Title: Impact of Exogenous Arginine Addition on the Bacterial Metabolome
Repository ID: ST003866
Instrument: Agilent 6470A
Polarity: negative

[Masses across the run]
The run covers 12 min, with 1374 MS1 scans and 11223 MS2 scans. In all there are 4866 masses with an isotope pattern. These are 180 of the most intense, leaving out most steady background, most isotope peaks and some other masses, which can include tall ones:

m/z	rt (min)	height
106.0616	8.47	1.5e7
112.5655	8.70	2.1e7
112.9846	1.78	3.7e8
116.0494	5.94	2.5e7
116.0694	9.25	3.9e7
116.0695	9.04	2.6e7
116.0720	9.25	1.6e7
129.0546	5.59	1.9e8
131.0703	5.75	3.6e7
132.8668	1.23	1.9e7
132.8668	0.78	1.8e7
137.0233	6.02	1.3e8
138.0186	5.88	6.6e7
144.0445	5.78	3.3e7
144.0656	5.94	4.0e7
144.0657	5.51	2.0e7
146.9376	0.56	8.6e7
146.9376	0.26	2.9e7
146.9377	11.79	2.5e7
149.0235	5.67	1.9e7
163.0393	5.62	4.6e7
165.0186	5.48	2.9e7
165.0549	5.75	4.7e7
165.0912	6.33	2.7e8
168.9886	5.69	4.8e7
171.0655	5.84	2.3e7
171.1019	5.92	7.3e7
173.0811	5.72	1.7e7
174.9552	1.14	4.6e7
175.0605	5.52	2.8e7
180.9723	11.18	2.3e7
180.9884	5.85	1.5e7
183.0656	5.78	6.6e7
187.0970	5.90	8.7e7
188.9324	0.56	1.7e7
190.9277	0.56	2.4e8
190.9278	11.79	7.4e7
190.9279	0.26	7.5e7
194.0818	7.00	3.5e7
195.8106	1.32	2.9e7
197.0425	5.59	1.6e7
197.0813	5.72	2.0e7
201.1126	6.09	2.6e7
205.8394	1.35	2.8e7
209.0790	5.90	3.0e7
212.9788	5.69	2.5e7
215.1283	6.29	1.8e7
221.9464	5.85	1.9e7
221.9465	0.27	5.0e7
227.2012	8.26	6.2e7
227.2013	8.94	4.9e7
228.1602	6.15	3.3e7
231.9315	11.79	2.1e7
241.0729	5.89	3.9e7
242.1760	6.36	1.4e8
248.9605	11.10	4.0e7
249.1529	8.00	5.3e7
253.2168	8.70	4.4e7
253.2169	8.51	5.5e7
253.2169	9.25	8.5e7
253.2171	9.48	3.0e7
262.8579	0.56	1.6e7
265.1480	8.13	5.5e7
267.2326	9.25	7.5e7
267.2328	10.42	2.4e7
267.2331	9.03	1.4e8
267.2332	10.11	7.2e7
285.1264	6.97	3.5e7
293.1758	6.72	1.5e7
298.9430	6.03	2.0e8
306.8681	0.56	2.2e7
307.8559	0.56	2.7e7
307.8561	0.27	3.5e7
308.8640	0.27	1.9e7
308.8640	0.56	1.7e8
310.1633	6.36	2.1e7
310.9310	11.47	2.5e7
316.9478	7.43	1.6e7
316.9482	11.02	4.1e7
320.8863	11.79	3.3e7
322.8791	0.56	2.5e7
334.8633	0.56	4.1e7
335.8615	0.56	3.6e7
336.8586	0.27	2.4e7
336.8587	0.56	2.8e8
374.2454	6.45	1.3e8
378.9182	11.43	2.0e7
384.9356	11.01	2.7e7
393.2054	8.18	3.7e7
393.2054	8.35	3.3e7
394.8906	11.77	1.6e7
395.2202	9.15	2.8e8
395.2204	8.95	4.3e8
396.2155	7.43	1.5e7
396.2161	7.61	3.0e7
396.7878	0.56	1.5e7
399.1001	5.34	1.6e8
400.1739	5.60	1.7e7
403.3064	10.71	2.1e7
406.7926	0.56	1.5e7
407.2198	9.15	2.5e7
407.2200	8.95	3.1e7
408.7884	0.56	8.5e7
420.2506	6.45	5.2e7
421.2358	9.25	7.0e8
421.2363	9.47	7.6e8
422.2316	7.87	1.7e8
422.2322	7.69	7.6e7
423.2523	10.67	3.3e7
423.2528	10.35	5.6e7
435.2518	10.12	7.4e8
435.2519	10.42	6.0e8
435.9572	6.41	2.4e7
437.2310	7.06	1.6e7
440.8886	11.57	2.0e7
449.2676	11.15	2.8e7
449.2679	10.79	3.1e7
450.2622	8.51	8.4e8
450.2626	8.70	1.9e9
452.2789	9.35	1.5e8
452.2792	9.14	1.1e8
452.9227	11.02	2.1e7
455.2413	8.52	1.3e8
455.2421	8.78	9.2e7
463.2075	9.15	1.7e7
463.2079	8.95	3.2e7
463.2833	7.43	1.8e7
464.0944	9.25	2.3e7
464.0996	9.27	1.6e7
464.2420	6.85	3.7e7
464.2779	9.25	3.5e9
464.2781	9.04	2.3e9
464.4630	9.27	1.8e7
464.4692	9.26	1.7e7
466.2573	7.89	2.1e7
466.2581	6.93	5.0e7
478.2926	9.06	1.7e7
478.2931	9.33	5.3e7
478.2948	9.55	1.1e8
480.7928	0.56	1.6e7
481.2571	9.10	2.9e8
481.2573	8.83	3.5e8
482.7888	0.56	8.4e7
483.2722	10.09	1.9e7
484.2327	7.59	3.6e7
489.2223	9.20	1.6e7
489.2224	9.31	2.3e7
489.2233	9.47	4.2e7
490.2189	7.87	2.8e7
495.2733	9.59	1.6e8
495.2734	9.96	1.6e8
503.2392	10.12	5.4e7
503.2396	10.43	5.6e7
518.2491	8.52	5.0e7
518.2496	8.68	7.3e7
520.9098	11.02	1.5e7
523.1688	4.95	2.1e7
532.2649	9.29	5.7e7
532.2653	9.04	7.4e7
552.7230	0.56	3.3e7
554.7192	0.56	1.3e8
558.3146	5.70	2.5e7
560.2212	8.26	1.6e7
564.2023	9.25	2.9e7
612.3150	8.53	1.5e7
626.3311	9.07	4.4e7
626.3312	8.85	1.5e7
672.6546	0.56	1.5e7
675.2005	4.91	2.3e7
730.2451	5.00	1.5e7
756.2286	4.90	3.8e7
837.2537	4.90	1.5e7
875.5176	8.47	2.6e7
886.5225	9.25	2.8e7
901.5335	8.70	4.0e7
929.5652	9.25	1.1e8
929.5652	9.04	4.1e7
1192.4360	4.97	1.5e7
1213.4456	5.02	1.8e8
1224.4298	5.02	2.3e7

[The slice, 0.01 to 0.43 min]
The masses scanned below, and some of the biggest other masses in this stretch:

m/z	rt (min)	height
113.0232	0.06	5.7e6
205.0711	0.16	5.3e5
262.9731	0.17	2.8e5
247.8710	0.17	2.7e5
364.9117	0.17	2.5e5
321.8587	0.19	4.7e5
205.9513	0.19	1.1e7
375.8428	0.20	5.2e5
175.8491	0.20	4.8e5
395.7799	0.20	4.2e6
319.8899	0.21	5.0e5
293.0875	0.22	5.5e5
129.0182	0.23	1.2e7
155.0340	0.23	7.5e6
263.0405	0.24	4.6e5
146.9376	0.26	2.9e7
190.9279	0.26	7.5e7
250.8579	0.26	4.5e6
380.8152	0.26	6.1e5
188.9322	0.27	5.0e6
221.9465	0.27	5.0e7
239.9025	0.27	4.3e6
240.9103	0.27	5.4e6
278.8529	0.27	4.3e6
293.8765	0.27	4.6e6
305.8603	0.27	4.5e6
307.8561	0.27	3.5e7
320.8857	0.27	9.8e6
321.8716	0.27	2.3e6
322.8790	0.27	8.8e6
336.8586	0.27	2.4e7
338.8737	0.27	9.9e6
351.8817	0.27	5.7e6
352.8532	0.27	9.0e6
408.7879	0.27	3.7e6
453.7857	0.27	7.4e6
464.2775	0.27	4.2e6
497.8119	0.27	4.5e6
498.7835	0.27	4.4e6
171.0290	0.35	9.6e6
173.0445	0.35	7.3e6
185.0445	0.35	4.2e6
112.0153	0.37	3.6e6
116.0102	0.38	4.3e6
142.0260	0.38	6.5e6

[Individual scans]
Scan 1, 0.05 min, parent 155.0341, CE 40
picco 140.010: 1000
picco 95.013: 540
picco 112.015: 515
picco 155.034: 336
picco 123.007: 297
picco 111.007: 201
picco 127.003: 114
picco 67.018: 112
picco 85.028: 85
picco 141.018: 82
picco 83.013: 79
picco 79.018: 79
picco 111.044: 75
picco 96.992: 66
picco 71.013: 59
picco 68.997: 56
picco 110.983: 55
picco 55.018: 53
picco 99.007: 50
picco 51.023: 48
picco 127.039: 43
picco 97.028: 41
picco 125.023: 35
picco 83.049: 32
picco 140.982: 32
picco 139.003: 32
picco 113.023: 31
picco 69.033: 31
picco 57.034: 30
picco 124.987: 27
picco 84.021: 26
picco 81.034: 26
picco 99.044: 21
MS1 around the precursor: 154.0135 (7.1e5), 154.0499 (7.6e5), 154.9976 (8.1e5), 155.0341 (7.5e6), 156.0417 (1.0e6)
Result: Level 3: related to the [M-H]- ion of 1-(2,4-Dihydroxy-6-methoxyphenyl)ethan-1-one, COc1cc(O)cc(O)c1C(C)=O, with -C2H2 (-26.0157 Da). That gives C7H8O4 ([M-H]-). The formula is firmer than the structure.
Peak formulas, by exact mass:
  51.023: C4H3-
  67.018: C4H3O-
  68.997: C3HO2-
  71.013: C3H3O2-
  79.018: C5H3O-
  83.013: C4H3O2-
  95.013: C5H3O2-
  96.992: C4HO3-
  97.028: C5H5O2-
  111.007: C5H3O3-
  113.023: C5H5O3-
  155.034: C7H7O4- precursor

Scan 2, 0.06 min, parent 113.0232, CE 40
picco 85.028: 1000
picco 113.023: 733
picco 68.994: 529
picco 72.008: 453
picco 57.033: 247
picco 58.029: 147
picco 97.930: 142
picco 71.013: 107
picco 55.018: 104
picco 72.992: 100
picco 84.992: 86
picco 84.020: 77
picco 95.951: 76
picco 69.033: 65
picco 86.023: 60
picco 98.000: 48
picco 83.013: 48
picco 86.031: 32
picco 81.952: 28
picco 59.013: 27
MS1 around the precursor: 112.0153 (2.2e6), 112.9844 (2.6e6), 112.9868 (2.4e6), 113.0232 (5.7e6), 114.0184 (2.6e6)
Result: Composition C5H5O3-; not identified further. Possibly formed in the source.
Peak formulas, by exact mass:
  55.018: C3H3O-
  57.033: C3H5O-
  69.033: C4H5O-
  71.013: C3H3O2-
  72.992: C2HO3-
  83.013: C4H3O2-
  84.992: C3HO3-
  85.028: C4H5O2-
  113.023: C5H5O3- precursor

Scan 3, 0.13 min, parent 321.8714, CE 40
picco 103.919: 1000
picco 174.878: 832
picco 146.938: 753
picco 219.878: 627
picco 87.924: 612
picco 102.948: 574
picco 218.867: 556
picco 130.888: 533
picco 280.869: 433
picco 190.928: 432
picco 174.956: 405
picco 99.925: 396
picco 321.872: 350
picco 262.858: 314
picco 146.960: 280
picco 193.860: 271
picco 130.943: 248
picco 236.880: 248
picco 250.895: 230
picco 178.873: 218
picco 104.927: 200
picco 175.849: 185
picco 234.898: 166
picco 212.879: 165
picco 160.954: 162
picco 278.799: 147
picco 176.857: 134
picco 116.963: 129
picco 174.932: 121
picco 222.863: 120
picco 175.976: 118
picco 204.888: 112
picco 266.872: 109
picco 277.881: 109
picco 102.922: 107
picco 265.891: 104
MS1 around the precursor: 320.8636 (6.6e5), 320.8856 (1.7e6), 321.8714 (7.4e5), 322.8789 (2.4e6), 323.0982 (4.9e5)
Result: Probably not a sample metabolite as such: iron adduct ion, FeC6H2O10S-.

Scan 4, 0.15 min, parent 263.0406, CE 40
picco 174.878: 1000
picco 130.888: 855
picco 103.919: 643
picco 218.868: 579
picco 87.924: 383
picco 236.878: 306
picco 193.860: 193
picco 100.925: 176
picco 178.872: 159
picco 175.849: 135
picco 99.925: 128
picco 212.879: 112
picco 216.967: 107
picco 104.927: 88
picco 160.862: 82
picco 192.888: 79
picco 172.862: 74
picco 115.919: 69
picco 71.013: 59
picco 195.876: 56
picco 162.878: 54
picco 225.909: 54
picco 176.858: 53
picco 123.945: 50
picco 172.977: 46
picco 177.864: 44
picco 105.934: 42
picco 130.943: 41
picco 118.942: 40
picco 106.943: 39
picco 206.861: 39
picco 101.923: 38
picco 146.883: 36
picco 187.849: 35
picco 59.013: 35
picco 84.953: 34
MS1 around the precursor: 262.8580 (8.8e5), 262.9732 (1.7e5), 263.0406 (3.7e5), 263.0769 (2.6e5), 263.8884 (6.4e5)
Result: Likely inorganic or metal-containing ion. The spectrum may be mixed.

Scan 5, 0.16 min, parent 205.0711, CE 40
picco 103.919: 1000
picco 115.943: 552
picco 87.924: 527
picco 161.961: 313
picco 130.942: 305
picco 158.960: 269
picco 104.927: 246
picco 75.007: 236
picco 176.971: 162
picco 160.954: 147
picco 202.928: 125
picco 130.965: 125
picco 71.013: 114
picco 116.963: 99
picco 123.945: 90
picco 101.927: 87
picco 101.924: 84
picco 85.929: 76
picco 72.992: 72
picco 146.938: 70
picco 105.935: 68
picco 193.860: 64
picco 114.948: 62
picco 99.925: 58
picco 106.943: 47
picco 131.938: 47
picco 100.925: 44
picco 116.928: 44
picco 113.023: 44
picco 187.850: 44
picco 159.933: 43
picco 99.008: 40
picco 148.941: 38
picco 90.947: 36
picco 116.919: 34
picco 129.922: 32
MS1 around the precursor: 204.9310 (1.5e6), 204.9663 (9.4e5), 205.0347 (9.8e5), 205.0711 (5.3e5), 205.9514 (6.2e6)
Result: Tentative composition C8H13O6-. Much of the strong signal is not assigned to this ion. The spectrum may be mixed.

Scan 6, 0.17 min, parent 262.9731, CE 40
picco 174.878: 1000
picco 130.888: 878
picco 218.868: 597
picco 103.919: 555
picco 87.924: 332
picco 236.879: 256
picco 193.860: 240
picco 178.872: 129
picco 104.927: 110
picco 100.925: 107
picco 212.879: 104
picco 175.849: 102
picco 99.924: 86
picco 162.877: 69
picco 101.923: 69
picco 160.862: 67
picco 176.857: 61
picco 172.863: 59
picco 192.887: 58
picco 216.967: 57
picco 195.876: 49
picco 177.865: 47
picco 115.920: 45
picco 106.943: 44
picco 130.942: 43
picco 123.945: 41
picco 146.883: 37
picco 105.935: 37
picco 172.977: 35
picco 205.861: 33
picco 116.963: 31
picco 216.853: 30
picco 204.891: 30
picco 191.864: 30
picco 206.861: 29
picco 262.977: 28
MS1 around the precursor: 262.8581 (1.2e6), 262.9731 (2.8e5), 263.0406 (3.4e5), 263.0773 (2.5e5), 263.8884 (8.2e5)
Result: Likely inorganic or metal-containing ion. The spectrum may be mixed.

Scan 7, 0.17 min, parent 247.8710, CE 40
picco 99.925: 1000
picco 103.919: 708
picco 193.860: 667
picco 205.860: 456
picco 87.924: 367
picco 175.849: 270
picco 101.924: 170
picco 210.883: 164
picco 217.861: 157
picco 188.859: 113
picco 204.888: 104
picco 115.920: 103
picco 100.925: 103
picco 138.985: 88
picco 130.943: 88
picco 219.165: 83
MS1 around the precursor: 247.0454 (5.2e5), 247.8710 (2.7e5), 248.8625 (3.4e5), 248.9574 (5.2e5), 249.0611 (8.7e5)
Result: Likely inorganic or metal-containing ion. The spectrum may be mixed.

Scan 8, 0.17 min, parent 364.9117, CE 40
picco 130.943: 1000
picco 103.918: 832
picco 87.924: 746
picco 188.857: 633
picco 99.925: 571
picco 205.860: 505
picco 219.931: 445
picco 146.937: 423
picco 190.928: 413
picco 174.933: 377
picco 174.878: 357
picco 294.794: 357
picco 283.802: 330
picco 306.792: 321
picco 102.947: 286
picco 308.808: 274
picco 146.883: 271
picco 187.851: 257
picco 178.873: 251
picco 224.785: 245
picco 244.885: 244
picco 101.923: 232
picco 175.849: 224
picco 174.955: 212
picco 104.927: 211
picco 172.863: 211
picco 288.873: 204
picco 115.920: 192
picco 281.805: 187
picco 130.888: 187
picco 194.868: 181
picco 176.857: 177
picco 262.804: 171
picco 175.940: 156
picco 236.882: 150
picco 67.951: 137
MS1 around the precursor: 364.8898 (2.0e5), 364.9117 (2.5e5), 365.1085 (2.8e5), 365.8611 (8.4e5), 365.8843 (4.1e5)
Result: Likely inorganic or metal-containing ion. The spectrum may be mixed.

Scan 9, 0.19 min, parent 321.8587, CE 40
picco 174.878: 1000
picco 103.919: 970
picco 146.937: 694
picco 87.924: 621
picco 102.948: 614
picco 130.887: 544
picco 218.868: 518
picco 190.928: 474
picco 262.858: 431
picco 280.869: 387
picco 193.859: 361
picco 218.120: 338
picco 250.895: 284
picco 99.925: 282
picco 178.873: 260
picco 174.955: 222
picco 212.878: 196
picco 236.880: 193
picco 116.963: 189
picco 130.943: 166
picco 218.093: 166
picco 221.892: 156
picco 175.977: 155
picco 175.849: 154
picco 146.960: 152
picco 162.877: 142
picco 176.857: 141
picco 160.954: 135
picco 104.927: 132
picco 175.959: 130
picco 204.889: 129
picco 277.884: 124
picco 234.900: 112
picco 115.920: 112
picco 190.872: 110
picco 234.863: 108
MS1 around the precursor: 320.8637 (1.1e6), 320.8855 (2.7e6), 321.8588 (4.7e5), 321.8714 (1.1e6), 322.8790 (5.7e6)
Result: Likely inorganic or metal-containing ion. The spectrum may be mixed.

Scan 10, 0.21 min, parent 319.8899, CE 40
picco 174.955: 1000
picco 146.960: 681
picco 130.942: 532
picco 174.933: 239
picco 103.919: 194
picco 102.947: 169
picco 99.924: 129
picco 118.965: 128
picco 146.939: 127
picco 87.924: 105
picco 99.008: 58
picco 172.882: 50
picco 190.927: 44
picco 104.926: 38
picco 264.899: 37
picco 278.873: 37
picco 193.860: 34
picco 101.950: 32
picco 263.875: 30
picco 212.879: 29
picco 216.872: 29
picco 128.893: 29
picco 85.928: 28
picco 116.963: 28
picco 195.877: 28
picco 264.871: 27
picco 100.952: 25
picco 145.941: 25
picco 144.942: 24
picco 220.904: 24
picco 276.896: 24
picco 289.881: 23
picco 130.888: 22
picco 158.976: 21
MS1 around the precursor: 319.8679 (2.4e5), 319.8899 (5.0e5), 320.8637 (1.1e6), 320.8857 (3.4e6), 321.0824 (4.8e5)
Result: Likely inorganic or metal-containing ion. The spectrum may be mixed.

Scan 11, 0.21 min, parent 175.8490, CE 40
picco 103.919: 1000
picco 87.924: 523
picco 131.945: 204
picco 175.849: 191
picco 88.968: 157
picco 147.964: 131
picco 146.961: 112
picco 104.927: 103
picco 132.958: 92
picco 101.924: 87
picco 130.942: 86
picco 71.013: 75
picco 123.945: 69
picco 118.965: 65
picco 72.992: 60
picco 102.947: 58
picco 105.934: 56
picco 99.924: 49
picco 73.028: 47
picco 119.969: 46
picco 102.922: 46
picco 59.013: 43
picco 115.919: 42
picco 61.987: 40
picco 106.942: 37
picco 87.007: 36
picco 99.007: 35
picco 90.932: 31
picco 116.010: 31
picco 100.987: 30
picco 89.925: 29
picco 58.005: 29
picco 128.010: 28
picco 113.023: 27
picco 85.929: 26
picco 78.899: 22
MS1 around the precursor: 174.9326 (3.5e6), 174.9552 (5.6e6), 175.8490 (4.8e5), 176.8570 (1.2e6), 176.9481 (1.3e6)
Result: Likely inorganic or metal-containing ion. The spectrum may be mixed.

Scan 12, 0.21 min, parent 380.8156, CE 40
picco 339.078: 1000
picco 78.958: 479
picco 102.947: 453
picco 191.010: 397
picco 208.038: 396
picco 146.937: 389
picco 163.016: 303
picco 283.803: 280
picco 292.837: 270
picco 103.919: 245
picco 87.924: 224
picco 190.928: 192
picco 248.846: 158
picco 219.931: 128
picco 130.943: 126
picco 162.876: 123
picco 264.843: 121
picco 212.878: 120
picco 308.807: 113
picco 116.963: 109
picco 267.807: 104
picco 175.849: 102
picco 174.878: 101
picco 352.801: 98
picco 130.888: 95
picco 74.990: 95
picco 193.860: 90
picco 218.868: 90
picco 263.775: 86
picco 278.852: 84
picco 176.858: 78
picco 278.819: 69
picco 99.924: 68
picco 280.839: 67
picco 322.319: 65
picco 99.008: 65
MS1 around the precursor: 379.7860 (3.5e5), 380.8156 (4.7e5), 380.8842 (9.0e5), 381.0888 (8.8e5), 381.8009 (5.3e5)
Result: Likely inorganic or metal-containing ion. The spectrum may be mixed.

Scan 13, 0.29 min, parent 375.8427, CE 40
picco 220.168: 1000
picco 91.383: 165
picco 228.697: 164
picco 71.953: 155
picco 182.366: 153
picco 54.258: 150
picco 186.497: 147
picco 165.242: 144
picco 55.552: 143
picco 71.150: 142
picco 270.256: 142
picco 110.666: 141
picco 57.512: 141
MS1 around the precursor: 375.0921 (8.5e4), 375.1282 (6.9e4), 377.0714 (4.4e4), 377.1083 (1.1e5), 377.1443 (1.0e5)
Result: Likely inorganic or metal-containing ion. A better scan would help confirm this.

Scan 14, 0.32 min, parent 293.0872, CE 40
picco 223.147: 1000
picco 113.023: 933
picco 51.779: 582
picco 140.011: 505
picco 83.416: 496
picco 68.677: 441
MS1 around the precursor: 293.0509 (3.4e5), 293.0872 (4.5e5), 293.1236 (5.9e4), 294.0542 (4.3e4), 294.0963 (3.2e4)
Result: Tentative composition C11H17O9-. A better scan would help confirm this. Much of the strong signal is not assigned to this ion.

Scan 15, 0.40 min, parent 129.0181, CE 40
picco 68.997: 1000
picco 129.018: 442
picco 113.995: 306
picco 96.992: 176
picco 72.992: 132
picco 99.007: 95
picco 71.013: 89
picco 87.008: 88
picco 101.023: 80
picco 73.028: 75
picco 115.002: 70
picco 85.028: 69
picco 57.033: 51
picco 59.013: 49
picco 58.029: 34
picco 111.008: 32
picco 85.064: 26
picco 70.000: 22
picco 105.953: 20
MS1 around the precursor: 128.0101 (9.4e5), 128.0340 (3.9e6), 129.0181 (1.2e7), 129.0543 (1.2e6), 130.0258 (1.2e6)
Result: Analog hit: ascorbic acid | OCC(O)c1oc(O)c(O)c1O | [M-H]- | delta -46.0055 | -CH2O2. Likely C5H6O4, observed as [M-H]-. Treat the relationship as a lead only.
Peak formulas, by exact mass:
  57.033: C3H5O-
  59.013: C2H3O2-
  68.997: C3HO2-
  71.013: C3H3O2-
  72.992: C2HO3-
  73.028: C3H5O2-
  85.028: C4H5O2-
  87.008: C3H3O3-
  96.992: C4HO3-
  99.007: C4H3O3-
  101.023: C4H5O3-
  115.002: C4H3O4-
  129.018: C5H5O4- precursor

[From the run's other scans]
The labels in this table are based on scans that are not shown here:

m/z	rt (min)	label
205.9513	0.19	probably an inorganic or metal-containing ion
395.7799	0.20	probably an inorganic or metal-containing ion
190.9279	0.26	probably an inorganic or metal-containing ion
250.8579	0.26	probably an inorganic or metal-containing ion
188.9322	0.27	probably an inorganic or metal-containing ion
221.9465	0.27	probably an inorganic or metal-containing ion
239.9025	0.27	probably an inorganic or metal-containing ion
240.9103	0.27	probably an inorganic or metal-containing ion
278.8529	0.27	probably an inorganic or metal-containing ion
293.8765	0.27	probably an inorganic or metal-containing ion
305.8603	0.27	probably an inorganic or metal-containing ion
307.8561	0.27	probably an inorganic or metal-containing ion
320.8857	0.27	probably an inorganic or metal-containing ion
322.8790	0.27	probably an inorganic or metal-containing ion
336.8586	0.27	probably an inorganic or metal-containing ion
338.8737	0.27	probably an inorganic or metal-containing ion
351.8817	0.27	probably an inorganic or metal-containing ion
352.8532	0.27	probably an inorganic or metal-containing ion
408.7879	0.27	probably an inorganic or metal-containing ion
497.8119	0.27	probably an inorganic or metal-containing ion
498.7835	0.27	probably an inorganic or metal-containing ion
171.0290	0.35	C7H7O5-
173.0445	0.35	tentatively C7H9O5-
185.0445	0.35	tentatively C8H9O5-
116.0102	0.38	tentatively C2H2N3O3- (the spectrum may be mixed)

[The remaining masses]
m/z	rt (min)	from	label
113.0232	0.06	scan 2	probably C5H5O3-
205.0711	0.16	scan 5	tentatively C8H13O6- (the spectrum may be mixed)
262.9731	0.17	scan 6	probably an inorganic or metal-containing ion
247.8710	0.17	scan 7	probably an inorganic or metal-containing ion
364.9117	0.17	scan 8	probably an inorganic or metal-containing ion
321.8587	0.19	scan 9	probably an inorganic or metal-containing ion
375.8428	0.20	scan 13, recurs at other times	probably an inorganic or metal-containing ion (perhaps background, or a peak's tail)
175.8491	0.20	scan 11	probably an inorganic or metal-containing ion
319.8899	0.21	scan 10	probably an inorganic or metal-containing ion
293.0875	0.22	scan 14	tentatively C11H17O9- (the spectrum may be mixed)
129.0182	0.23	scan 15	probably C5H6O4 [M-H]-
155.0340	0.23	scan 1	probably C7H8O4 [M-H]-
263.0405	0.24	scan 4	probably an inorganic or metal-containing ion
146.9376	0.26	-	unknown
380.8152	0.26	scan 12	probably an inorganic or metal-containing ion
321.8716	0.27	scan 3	probably an iron adduct ion
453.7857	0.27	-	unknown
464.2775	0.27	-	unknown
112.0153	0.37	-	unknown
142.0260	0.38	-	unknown